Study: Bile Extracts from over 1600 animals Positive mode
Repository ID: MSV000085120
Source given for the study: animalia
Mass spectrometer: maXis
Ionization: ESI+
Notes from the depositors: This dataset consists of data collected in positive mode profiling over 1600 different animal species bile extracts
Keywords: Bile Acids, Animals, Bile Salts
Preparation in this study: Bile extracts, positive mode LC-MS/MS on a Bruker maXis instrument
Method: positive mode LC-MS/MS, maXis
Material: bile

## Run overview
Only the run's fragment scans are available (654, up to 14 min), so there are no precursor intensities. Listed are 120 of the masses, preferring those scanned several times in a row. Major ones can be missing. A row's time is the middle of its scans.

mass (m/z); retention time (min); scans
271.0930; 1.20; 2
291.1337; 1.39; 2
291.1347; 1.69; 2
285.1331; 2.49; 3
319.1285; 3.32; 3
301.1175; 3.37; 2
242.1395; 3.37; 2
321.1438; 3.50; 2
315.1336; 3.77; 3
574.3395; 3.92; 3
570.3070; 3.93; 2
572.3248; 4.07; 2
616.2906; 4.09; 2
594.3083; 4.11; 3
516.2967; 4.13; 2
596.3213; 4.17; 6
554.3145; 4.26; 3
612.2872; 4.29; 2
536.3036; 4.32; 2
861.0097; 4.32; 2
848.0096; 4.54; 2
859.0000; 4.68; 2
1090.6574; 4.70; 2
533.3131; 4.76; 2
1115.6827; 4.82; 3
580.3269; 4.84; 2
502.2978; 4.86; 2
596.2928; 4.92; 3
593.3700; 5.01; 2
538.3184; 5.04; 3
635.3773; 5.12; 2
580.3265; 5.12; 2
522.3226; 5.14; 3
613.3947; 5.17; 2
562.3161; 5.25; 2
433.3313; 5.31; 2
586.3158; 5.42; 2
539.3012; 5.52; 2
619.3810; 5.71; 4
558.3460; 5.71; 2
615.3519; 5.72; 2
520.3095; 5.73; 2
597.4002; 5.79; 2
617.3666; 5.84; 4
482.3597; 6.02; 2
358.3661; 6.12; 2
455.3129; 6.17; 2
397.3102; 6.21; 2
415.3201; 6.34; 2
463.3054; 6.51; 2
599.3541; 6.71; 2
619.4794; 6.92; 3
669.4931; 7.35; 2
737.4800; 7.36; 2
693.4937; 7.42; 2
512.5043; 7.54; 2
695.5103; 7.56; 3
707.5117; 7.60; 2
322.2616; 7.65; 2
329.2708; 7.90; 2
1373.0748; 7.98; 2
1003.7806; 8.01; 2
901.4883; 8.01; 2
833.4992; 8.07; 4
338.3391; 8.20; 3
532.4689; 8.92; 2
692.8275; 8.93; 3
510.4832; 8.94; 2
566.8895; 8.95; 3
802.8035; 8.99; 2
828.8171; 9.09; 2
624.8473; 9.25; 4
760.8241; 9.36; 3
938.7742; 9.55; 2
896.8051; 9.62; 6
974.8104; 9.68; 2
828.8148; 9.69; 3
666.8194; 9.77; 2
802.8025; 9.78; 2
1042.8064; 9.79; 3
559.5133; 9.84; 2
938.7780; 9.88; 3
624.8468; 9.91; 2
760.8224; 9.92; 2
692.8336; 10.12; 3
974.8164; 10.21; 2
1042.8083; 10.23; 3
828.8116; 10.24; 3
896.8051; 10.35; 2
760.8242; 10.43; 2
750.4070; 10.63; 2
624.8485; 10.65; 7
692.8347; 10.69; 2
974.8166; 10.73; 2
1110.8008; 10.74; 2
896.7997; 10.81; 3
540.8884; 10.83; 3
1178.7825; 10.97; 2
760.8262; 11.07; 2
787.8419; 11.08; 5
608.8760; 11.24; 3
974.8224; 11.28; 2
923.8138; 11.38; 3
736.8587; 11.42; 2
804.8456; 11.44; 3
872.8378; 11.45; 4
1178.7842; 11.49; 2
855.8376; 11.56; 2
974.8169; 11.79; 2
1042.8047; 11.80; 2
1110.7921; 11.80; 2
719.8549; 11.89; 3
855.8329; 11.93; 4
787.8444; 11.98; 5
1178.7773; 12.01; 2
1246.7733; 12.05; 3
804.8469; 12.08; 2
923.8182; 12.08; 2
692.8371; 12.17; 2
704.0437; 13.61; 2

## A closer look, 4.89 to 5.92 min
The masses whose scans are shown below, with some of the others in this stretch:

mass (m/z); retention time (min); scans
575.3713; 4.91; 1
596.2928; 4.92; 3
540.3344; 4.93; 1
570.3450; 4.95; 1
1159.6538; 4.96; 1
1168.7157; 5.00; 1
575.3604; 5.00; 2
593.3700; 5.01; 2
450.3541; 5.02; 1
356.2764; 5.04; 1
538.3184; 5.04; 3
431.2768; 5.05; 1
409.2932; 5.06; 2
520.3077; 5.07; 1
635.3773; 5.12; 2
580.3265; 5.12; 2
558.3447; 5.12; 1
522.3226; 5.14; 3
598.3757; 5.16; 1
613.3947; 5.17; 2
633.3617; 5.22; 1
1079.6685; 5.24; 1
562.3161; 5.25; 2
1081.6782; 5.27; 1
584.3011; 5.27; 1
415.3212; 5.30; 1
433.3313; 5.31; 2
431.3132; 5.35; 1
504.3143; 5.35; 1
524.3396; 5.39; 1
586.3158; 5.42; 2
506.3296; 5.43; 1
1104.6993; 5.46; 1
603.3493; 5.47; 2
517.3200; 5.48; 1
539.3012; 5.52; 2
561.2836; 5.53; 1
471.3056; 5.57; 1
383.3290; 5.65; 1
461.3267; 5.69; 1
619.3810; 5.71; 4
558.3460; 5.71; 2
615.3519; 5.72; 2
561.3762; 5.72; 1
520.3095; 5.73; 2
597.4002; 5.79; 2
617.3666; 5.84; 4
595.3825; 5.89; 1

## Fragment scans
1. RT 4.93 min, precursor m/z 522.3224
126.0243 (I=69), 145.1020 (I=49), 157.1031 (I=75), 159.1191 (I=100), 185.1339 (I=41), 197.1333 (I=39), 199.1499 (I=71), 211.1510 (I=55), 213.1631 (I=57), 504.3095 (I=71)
Composition C29H48NO5S+; not identified further. Confidence 0.94.
Peak assignments:
  504.3095: C29H46NO4S+ (loss of H2O)
  213.1631: C16H21+
  211.1510: C13H23S+
  199.1499: C12H23S+
  197.1333: C15H17+
  159.1191: C9H19S+
  157.1031: C9H17S+
  145.1020: C11H13+

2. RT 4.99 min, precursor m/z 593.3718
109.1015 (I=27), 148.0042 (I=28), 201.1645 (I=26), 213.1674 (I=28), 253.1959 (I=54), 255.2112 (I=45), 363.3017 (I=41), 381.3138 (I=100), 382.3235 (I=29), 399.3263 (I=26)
Ion formula probably C33H53O9+. A better scan would help confirm this. Confidence 0.77.
Peak assignments:
  399.3263: C27H43O2+
  381.3138: C27H41O+
  363.3017: C27H39+
  255.2112: C19H27+
  253.1959: C19H25+
  201.1645: C15H21+
  109.1015: C8H13+

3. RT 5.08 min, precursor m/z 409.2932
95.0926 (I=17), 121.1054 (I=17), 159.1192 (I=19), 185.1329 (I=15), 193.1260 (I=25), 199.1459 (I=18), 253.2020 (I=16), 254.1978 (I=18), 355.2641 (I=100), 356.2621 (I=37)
[M+H]+ of C24H40O5; a weak lead is cholic acid, CC(CCC(=O)O)C1CCC2C3C(O)CC4CC(O)CCC4(C)C3CC(O)C12C or something close to it. Much of the strong signal is not assigned to this ion.

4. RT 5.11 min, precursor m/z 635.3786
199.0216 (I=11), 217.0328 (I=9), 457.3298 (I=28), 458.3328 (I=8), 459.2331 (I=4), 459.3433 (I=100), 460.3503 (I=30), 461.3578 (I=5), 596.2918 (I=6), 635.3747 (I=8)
Likely formula C33H56O10 ([M+Na]+, ion C33H56NaO10+). Confidence 0.90. Likely class: Steroids and steroid derivatives.
Peak assignments:
  635.3747: C33H56NaO10+ (precursor)
  459.3433: C27H48NaO4+
Structure candidates for C33H56O10 [M+Na]+, most likely first:
  cholestane-3,7,12,25-tetrol-3-glucuronide, CC(CCCC(C)(C)O)C1CCC2C3C(O)CC4CC(OC5OC(C(=O)O)C(O)C(O)C5O)CCC4(C)C3CC(O)C12C: 17%
  CC(C)CC(CC(C)C1CCC2C3C(O)CC4CC(O)CCC4(C)C3CC(O)C12C)OC1OC(C(=O)O)C(O)C(O)C1O: 3%
  none of these: 80%

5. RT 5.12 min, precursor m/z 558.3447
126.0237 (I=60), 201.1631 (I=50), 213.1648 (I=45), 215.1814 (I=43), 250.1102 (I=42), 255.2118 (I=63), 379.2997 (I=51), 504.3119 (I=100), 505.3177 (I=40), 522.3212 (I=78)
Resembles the [M+H-H2O]+ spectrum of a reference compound (CC(CCC(O)C(C)C(=O)NCCS(=O)(=O)O)C1CCC2C3C(O)CC4CC(O)CCC4(C)C3CC(O)C12C, m/z 556.3303); the precursor differs by +H2. That gives C29H52NO7S+. Treat the relationship as a lead only.
Peak assignments:
  522.3212: C29H48NO5S+ (loss of 2 H2O)
  504.3119: C29H46NO4S+ (loss of 3 H2O)
  250.1102: C10H20NO4S+
  215.1814: C13H27S+
  201.1631: C15H21+

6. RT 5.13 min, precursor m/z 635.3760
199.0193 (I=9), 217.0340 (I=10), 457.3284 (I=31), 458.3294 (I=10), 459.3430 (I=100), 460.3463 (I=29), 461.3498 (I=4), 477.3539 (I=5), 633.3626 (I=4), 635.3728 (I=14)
Likely formula C33H56O10 ([M+Na]+, ion C33H56NaO10+). Confidence 0.91.
Peak assignments:
  635.3728: C33H56NaO10+ (precursor)
  459.3430: C27H48NaO4+
  217.0340: C8H9O7+
Structure candidates for C33H56O10 [M+Na]+, most likely first:
  cholestane-3,7,12,25-tetrol-3-glucuronide, CC(CCCC(C)(C)O)C1CCC2C3C(O)CC4CC(OC5OC(C(=O)O)C(O)C(O)C5O)CCC4(C)C3CC(O)C12C: 17%
  CC(C)CC(CC(C)C1CCC2C3C(O)CC4CC(O)CCC4(C)C3CC(O)C12C)OC1OC(C(=O)O)C(O)C(O)C1O: 3%
  none of these: 80%

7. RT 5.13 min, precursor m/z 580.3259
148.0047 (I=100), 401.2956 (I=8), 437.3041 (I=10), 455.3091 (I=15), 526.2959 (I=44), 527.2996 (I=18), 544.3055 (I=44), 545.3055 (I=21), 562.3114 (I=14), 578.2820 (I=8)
Likely formula C29H51NO7S ([M+Na]+, ion C29H51NNaO7S+). Confidence 0.93. Likely class: Steroids and steroid derivatives.
Peak assignments:
  562.3114: C29H49NNaO6S+ (loss of H2O)
  455.3091: C27H44NaO4+

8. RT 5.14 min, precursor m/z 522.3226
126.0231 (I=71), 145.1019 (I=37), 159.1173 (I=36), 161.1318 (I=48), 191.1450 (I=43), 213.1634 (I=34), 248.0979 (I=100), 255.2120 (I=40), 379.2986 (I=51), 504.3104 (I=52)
Ion formula probably C29H48NO5S+. Confidence 0.61.
Peak assignments:
  504.3104: C29H46NO4S+ (loss of H2O)
  213.1634: C16H21+
  191.1450: C10H23OS+
  161.1318: C12H17+
  159.1173: C12H15+
  145.1019: C11H13+
  126.0231: C2H8NO3S+

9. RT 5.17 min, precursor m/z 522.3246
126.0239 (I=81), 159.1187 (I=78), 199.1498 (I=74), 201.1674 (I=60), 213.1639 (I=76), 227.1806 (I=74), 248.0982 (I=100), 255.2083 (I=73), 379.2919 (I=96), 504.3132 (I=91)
Composition C29H48NO5S+; not identified further. A better scan would help confirm this. Confidence 0.93.
Peak assignments:
  504.3132: C29H46NO4S+ (loss of H2O)
  255.2083: C19H27+
  213.1639: C16H21+
  201.1674: C12H25S+
  159.1187: C9H19S+

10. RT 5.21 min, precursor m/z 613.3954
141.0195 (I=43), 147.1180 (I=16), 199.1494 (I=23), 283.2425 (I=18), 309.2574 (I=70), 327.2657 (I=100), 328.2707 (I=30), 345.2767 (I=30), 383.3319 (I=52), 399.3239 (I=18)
Elutes with scan 4, and the two masses fit one molecule, C33H56O10, as [M+Na]+ there and [M+H]+ here. So this ion is probably C33H57O10+.
Peak assignments:
  399.3239: C27H43O2+
  383.3319: C27H43O+
  345.2767: C23H37O2+
  327.2657: C23H35O+
  309.2574: C23H33+
  283.2425: C21H31+
  199.1494: C15H19+
  147.1180: C11H15+
  141.0195: C6H5O4+

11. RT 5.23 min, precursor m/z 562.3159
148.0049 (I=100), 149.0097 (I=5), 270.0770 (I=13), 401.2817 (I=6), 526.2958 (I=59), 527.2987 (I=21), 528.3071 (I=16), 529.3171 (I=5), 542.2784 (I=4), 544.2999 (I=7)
Ion formula probably C29H49NNaO6S+. Confidence 0.67.
Structure candidates for C29H49NO6S [M+Na]+, most likely first:
  CCC1C(=O)C2C3CCC(C(C)CC(C)C(=O)NCCS(=O)(=O)O)C3(C)CCC2C2(C)CCC(O)CC12: 7%
  CC(C=CCC(C)C1CCC2C3C(O)CC4CC(O)CCC4(C)C3CCC12C)C(=O)NCCS(=O)(=O)O (in silico): 6%
  none of these: 87%

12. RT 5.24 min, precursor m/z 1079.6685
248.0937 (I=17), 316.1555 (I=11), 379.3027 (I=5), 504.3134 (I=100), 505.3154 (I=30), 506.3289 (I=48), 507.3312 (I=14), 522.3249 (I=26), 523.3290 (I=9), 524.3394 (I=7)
Ion formula probably C58H99N2O12S2+. This ion alone may not settle the call. Confidence 0.68.

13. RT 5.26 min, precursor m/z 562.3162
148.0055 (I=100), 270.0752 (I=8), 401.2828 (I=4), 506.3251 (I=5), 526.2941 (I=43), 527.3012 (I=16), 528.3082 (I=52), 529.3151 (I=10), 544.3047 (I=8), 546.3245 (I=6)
Ion formula probably C29H49NNaO6S+. Confidence 0.67. Likely class: Steroids and steroid derivatives.
Peak assignments:
  544.3047: C29H47NNaO5S+ (loss of H2O)
  148.0055: C4H6NO3S+
Structure candidates for C29H49NO6S [M+Na]+, most likely first:
  CCC1C(=O)C2C3CCC(C(C)CC(C)C(=O)NCCS(=O)(=O)O)C3(C)CCC2C2(C)CCC(O)CC12: 7%
  CC(C=CCC(C)C1CCC2C3C(O)CC4CC(O)CCC4(C)C3CCC12C)C(=O)NCCS(=O)(=O)O (in silico): 6%
  none of these: 87%

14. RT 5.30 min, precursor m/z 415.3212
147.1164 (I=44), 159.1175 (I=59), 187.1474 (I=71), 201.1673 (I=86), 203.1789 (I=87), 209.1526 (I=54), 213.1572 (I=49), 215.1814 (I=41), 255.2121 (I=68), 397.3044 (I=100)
Ion formula probably C27H43O3+. This ion alone may not settle the call.

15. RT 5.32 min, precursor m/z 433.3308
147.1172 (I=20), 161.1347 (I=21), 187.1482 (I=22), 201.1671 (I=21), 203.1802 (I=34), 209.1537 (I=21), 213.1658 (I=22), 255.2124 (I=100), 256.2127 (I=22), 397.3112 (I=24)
Composition C27H45O4+; not identified further. Confidence 0.99.
Peak assignments:
  397.3112: C27H41O2+ (loss of 2 H2O)
  255.2124: C19H27+
  209.1537: C13H21O2+
  203.1802: C15H23+
  187.1482: C14H19+
  147.1172: C11H15+

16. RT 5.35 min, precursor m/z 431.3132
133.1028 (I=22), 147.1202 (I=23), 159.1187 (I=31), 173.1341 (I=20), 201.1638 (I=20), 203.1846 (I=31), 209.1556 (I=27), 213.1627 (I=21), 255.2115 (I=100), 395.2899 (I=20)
Composition C27H43O4+; not identified further. A better scan would help confirm this.

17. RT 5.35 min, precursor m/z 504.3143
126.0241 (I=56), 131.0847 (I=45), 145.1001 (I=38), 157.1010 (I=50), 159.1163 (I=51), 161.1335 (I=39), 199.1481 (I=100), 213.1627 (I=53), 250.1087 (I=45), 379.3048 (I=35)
Ion formula probably C29H46NO4S+. Confidence 0.69.
Peak assignments:
  379.3048: C24H43OS+
  213.1627: C16H21+
  199.1481: C15H19+
  161.1335: C12H17+
  159.1163: C12H15+
  157.1010: C12H13+
  145.1001: C11H13+
  131.0847: C10H11+

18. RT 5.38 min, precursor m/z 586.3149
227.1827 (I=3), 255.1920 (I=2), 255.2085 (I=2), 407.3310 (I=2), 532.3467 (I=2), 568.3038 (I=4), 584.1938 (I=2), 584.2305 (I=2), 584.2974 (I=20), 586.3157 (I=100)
Neutral losses: H2O to 568.3038. Formula candidates: C31H49NNaO6S+ 0.13.

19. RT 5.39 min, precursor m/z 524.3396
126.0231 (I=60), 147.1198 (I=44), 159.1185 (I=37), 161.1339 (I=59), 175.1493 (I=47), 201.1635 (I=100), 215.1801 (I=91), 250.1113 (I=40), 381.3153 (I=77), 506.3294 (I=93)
[M+H-H2O]+ of C29H51NO6S; a weak lead is 3alpha,7alpha-dihydroxy-5beta-cholestan-26-oyl taurine, CC(CCCC(C)C1CCC2C3C(O)CC4CC(O)CCC4(C)C3CCC12C)C(=O)NCCS(=O)(=O)O or something close to it. Confidence 0.51. Likely class: Steroids and steroid derivatives.
Peak assignments:
  506.3294: C29H48NO4S+ (loss of H2O)
  250.1113: C10H20NO4S+
  215.1801: C16H23+
  201.1635: C15H21+
  175.1493: C13H19+
  159.1185: C9H19S+
  147.1198: C8H19S+
  126.0231: C2H8NO3S+
Structure candidates for C29H51NO6S [M+H-H2O]+, most likely first:
  3alpha,7alpha-dihydroxy-5beta-cholestan-26-oyl taurine, CC(CCCC(C)C1CCC2C3C(O)CC4CC(O)CCC4(C)C3CCC12C)C(=O)NCCS(=O)(=O)O: 41%
  none of these: 59%

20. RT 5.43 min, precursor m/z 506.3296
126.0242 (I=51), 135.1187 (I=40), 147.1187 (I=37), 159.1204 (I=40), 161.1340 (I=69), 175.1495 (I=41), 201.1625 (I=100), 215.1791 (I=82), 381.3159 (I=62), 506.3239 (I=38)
Elutes with scan 19, and together they fit one molecule, C29H51NO6S, as [M+H-H2O]+ there and [M+H-2H2O]+ here. That would make the ion C29H48NO4S+.
Peak assignments:
  506.3239: C29H48NO4S+ (precursor)
  215.1791: C16H23+
  201.1625: C15H21+
  159.1204: C9H19S+
  147.1187: C8H19S+

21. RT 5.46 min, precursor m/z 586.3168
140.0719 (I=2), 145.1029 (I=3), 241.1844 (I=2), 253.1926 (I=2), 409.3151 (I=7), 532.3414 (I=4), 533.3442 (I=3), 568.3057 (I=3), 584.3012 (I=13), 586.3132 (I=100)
Neutral losses: H2O to 568.3057. Low-mass fragments fit 140.0719 C7H10NO2+.

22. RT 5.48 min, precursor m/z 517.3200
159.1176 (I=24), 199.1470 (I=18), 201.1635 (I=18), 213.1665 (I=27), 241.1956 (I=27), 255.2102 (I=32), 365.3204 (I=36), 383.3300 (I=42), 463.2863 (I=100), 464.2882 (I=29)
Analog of 5beta-Cholestane-3alpha,7alpha,12alpha,26-tetrol (CC(CO)CCCC(C)C1CCC2C3C(O)CC4CC(O)CCC4(C)C3CC(O)C12C); mass difference +79.9568, +O3S. So [M+H]+ of C27H48O7S. The link is tentative.
Peak assignments:
  463.2863: C27H43O4S+ (loss of 3 H2O)
  383.3300: C24H47OS+
  365.3204: C24H45S+
  255.2102: C19H27+
  241.1956: C18H25+
  213.1665: C13H25S+
  201.1635: C15H21+
  199.1470: C15H19+
  159.1176: C12H15+

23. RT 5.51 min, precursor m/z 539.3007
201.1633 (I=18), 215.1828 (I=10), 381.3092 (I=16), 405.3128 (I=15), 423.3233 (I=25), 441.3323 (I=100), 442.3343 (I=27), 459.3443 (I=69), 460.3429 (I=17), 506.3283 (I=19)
Comes out with scan 22, and together they fit one molecule, C27H48O7S, as [M+H]+ there and [M+Na]+ here. The ion is then C27H48NaO7S+.
Peak assignments:
  459.3443: C27H48NaO4+ (loss of SO3)
  441.3323: C27H46NaO3+ (loss of H2O4S)
  423.3233: C24H48NaO2S+
  405.3128: C24H46NaOS+
  381.3092: C25H42NaO+
  215.1828: C13H27S+
  201.1633: C15H21+
Structure candidates for C27H48O7S [M+Na]+, most likely first:
  CC(C)C(CCC(C)C1CC(O)C2C3CC(O)C4CC(O)CCC4(C)C3CCC12C)OS(=O)(=O)O: 7%
  CC(C)C(CCC(C)C1CCC2C3C(O)CC4CC(O)CCC4(C)C3CC(O)C12C)OS(=O)(=O)O (in silico): 3%
  none of these: 90%

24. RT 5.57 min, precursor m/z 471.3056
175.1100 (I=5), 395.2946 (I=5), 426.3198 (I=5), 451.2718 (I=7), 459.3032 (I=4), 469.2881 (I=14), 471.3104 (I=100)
Ion formula probably C29H43O5+. May be an in-source fragment.

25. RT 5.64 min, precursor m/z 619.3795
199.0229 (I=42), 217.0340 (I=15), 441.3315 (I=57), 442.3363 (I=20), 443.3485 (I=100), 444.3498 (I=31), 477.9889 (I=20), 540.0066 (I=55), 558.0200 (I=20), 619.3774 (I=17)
Ion formula probably C33H56NaO9+. Confidence 0.62.
Peak assignments:
  619.3774: C33H56NaO9+ (precursor)
  443.3485: C27H48NaO3+
  217.0340: C8H9O7+

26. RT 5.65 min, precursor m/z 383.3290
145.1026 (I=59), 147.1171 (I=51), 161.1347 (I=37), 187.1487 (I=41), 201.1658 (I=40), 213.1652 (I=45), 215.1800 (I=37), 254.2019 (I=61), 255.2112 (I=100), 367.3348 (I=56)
Composition C27H43O+; not identified further. Confidence 1.00. Likely class: Steroids and steroid derivatives.
Peak assignments:
  255.2112: C19H27+
  215.1800: C16H23+
  213.1652: C16H21+
  187.1487: C14H19+
  147.1171: C11H15+

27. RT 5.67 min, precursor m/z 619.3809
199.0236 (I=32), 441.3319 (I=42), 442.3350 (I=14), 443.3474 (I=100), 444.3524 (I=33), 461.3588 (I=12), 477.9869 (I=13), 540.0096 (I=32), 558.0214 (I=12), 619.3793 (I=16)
Ion formula probably C33H56NaO9+. Confidence 0.62.
Peak assignments:
  619.3793: C33H56NaO9+ (precursor)
  443.3474: C27H48NaO3+
  199.0236: C8H7O6+

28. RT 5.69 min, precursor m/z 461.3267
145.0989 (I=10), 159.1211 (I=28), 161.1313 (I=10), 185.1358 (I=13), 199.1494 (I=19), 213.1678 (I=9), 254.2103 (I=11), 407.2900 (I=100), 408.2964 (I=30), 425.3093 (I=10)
Ion formula probably C28H45O5+. Confidence 0.57.
Peak assignments:
  407.2900: C28H39O2+ (loss of 3 H2O)
  199.1494: C15H19+
  161.1313: C12H17+

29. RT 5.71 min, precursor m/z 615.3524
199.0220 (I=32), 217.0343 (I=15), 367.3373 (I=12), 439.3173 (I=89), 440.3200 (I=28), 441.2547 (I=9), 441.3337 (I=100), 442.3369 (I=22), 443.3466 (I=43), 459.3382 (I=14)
Likely formula C33H52O9 ([M+Na]+, ion C33H52NaO9+). A better scan would help confirm this. Confidence 0.78.
Peak assignments:
  443.3466: C27H48NaO3+
  439.3173: C27H44NaO3+
  367.3373: C27H43+
  217.0343: C8H9O7+

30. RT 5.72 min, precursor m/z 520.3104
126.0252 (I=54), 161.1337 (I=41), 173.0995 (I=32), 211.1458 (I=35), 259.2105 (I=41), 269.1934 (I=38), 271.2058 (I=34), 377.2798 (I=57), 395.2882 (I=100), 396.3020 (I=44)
No annotation.

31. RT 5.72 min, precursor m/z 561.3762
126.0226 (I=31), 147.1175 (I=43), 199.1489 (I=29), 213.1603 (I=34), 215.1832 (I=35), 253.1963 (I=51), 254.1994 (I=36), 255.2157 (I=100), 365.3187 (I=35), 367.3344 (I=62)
Composition C33H53O7+; not identified further. A better scan would help confirm this. Much of the strong signal is not assigned to this ion.

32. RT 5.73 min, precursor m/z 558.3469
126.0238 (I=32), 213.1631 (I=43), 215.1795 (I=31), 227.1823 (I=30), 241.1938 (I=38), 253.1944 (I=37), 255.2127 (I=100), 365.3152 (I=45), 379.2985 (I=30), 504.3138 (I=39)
Likely formula C29H51NO7S ([M+H]+, ion C29H52NO7S+). Confidence 0.72. Likely class: Steroids and steroid derivatives.
Peak assignments:
  504.3138: C29H46NO4S+ (loss of 3 H2O)
  379.2985: C27H39O+
  253.1944: C19H25+
  241.1938: C18H25+
  227.1823: C14H27S+
  215.1795: C16H23+
  213.1631: C16H21+
Structure candidates for C29H51NO7S [M+H]+, most likely first:
  CC(CCCC(C)C1CCC2C3C(O)CC4CC(O)CCC4(C)C3CC(O)C12C)C(=O)NCCS(=O)(=O)O: 22%
  CC(CCCC(C)C1CCC2C3C(O)CC4CC(O)CC(O)C4(C)C3CCC12C)C(=O)NCCS(=O)(=O)O: 5%
  none of these: 73%

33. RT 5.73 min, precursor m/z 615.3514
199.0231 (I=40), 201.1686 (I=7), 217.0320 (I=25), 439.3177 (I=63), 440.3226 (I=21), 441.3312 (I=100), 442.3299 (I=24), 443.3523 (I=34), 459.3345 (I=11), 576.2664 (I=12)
Likely formula C33H52O9 ([M+Na]+, ion C33H52NaO9+). A better scan would help confirm this. Confidence 0.81.
Peak assignments:
  459.3345: C25H47O7+
  441.3312: C27H46NaO3+
  439.3177: C27H44NaO3+
  199.0231: C8H7O6+

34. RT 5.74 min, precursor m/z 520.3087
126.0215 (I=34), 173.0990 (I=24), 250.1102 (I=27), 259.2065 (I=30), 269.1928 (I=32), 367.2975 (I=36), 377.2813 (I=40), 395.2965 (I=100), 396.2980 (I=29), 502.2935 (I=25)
Formula candidates: C29H46NO5S+ 0.40.

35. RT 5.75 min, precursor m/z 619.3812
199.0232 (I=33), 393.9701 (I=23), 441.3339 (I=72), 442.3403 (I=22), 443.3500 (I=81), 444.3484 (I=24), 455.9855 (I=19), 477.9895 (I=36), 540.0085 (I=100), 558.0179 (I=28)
Ion formula probably C33H56NaO9+. Much of the strong signal is not assigned to this ion.

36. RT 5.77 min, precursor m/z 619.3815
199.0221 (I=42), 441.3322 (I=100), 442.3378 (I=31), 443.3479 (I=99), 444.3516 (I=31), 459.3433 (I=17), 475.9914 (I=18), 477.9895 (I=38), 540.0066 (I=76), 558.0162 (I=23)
Ion formula probably C33H56NaO9+. Confidence 0.62.
Peak assignments:
  443.3479: C27H48NaO3+

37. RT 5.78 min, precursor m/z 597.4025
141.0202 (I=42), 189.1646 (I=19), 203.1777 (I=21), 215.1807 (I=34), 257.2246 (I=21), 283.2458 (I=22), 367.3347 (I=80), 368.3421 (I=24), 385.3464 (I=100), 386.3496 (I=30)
Likely formula C33H56O9 ([M+H]+, ion C33H57O9+). Confidence 0.84.
Peak assignments:
  385.3464: C27H45O+
  367.3347: C27H43+
  257.2246: C19H29+
  215.1807: C16H23+
  203.1777: C15H23+
  189.1646: C14H21+

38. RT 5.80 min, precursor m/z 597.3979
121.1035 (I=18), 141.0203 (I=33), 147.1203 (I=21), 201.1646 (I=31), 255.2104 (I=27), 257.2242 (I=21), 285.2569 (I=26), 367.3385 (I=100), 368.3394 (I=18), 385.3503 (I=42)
Ion formula probably C33H57O9+. Confidence 0.79.
Peak assignments:
  367.3385: C27H43+
  285.2569: C21H33+
  257.2242: C19H29+
  255.2104: C19H27+
  201.1646: C15H21+

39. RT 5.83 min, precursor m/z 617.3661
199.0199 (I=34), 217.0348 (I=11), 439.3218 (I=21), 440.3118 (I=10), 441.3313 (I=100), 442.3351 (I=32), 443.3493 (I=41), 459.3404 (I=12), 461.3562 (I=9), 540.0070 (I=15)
Ion formula probably C35H53O9+. A better scan would help confirm this. Confidence 0.72.
Peak assignments:
  443.3493: C29H47O3+
  441.3313: C29H45O3+
  217.0348: C8H9O7+

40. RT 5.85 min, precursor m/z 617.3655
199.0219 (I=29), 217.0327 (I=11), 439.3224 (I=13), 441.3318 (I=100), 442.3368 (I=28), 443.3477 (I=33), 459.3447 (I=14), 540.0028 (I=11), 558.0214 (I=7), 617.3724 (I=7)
Likely formula C33H54O9 ([M+Na]+, ion C33H54NaO9+). A better scan would help confirm this. Confidence 0.77.
Peak assignments:
  617.3724: C33H54NaO9+ (precursor)
  441.3318: C27H46NaO3+

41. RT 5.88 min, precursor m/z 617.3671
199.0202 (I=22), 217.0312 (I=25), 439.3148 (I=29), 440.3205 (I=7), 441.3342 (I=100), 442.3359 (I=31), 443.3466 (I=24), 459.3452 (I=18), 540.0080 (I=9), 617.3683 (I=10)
Likely formula C33H54O9 ([M+Na]+, ion C33H54NaO9+). A better scan would help confirm this. Confidence 0.77.
Peak assignments:
  617.3683: C33H54NaO9+ (precursor)
  443.3466: C27H48NaO3+
  441.3342: C27H46NaO3+
  439.3148: C27H44NaO3+
  217.0312: C6H10NaO7+
  199.0202: C6H8NaO6+

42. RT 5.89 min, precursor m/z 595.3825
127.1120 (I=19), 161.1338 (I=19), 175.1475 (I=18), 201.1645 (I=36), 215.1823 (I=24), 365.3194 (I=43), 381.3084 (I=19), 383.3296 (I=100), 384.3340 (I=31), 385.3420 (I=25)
Appears at about the same time as scan 40, and the two masses fit one molecule, C33H54O9, as [M+Na]+ there and [M+H]+ here. The ion is then C33H55O9+.
Peak assignments:
  383.3296: C27H43O+
  365.3194: C27H41+
  201.1645: C15H21+
  175.1475: C13H19+
  127.1120: C8H15O+

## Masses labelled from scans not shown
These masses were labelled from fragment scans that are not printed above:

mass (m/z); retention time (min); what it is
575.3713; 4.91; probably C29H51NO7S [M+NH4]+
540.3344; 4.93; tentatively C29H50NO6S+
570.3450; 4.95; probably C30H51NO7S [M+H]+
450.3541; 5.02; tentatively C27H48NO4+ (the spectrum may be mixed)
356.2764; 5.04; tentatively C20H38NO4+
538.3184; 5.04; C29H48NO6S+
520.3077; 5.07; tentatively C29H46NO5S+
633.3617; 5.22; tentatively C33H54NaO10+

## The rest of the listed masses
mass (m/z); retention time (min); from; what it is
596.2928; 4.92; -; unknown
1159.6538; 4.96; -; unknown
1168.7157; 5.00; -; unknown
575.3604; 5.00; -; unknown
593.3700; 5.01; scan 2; tentatively C33H53O9+
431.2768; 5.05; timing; probably [M+Na]+ of the molecule that gives 409.2932 (tentatively cholic acid or an isomer)
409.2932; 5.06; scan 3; tentatively cholic acid or an isomer, C24H40O5 [M+H]+ (the spectrum may be mixed)
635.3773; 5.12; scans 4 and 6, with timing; probably [M+Na]+ of the molecule that gives 613.3947 (C33H56O10)
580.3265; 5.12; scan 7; probably C29H51NO7S [M+Na]+
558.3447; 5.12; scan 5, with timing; probably [M+H]+ of the molecule that gives 580.3265 (C29H51NO7S)
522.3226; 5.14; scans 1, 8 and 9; C29H48NO5S+
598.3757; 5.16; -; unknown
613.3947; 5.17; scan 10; probably C33H56O10 [M+H]+
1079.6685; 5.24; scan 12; tentatively C58H99N2O12S2+
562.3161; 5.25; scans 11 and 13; tentatively C29H49NNaO6S+
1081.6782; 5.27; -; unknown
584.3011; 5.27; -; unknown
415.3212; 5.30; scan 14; tentatively C27H43O3+
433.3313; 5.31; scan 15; C27H45O4+
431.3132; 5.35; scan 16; probably C27H43O4+
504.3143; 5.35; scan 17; tentatively C29H46NO4S+
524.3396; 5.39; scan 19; tentatively 3alpha,7alpha-dihydroxy-5beta-cholestan-26-oyl taurine or an isomer, C29H51NO6S [M+H-H2O]+
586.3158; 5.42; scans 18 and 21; unknown
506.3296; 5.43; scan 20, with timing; probably [M+H-2H2O]+ of the molecule that gives 524.3396 (C29H51NO6S)
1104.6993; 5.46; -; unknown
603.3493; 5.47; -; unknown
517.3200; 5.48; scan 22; probably C27H48O7S [M+H]+
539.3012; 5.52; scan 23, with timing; probably [M+Na]+ of the molecule that gives 517.3200 (C27H48O7S)
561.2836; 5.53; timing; probably [M+2Na-H]+ of the molecule that gives 517.3200 (C27H48O7S)
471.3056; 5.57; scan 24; tentatively C29H43O5+
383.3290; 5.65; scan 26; C27H43O+
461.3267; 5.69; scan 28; tentatively C28H45O5+
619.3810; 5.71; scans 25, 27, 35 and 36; tentatively C33H56NaO9+
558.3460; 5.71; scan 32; probably C29H51NO7S [M+H]+
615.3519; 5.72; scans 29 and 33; probably C33H52O9 [M+Na]+
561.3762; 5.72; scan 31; probably C33H53O7+ (the spectrum may be mixed)
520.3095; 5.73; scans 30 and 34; unknown
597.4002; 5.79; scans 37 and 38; probably C33H56O9 [M+H]+
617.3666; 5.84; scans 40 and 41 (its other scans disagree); probably C33H54O9 [M+Na]+
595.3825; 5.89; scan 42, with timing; probably [M+H]+ of the molecule that gives 617.3666 (C33H54O9)

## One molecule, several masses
- At 5.06 min, 2 masses probably come from one molecule, tentatively cholic acid or an isomer (C24H40O5): 409.2932 [M+H]+ and 431.2768 [M+Na]+.
- At 5.12 min, 2 masses probably come from one molecule, C29H51NO7S: 580.3265 [M+Na]+ and 558.3447 [M+H]+.
- At 5.17 min, 2 masses probably come from one molecule, C33H56O10: 613.3947 [M+H]+ and 635.3773 [M+Na]+.
- At 5.39 min, 2 masses probably come from one molecule, tentatively 3alpha,7alpha-dihydroxy-5beta-cholestan-26-oyl taurine or an isomer (C29H51NO6S): 524.3396 [M+H-H2O]+ and 506.3296 [M+H-2H2O]+.
- At 5.48 min, 3 masses probably come from one molecule, C27H48O7S: 517.3200 [M+H]+, 539.3012 [M+Na]+ and 561.2836 [M+2Na-H]+.
- At 5.84 min, 2 masses probably come from one molecule, C33H54O9: 617.3666 [M+Na]+ and 595.3825 [M+H]+.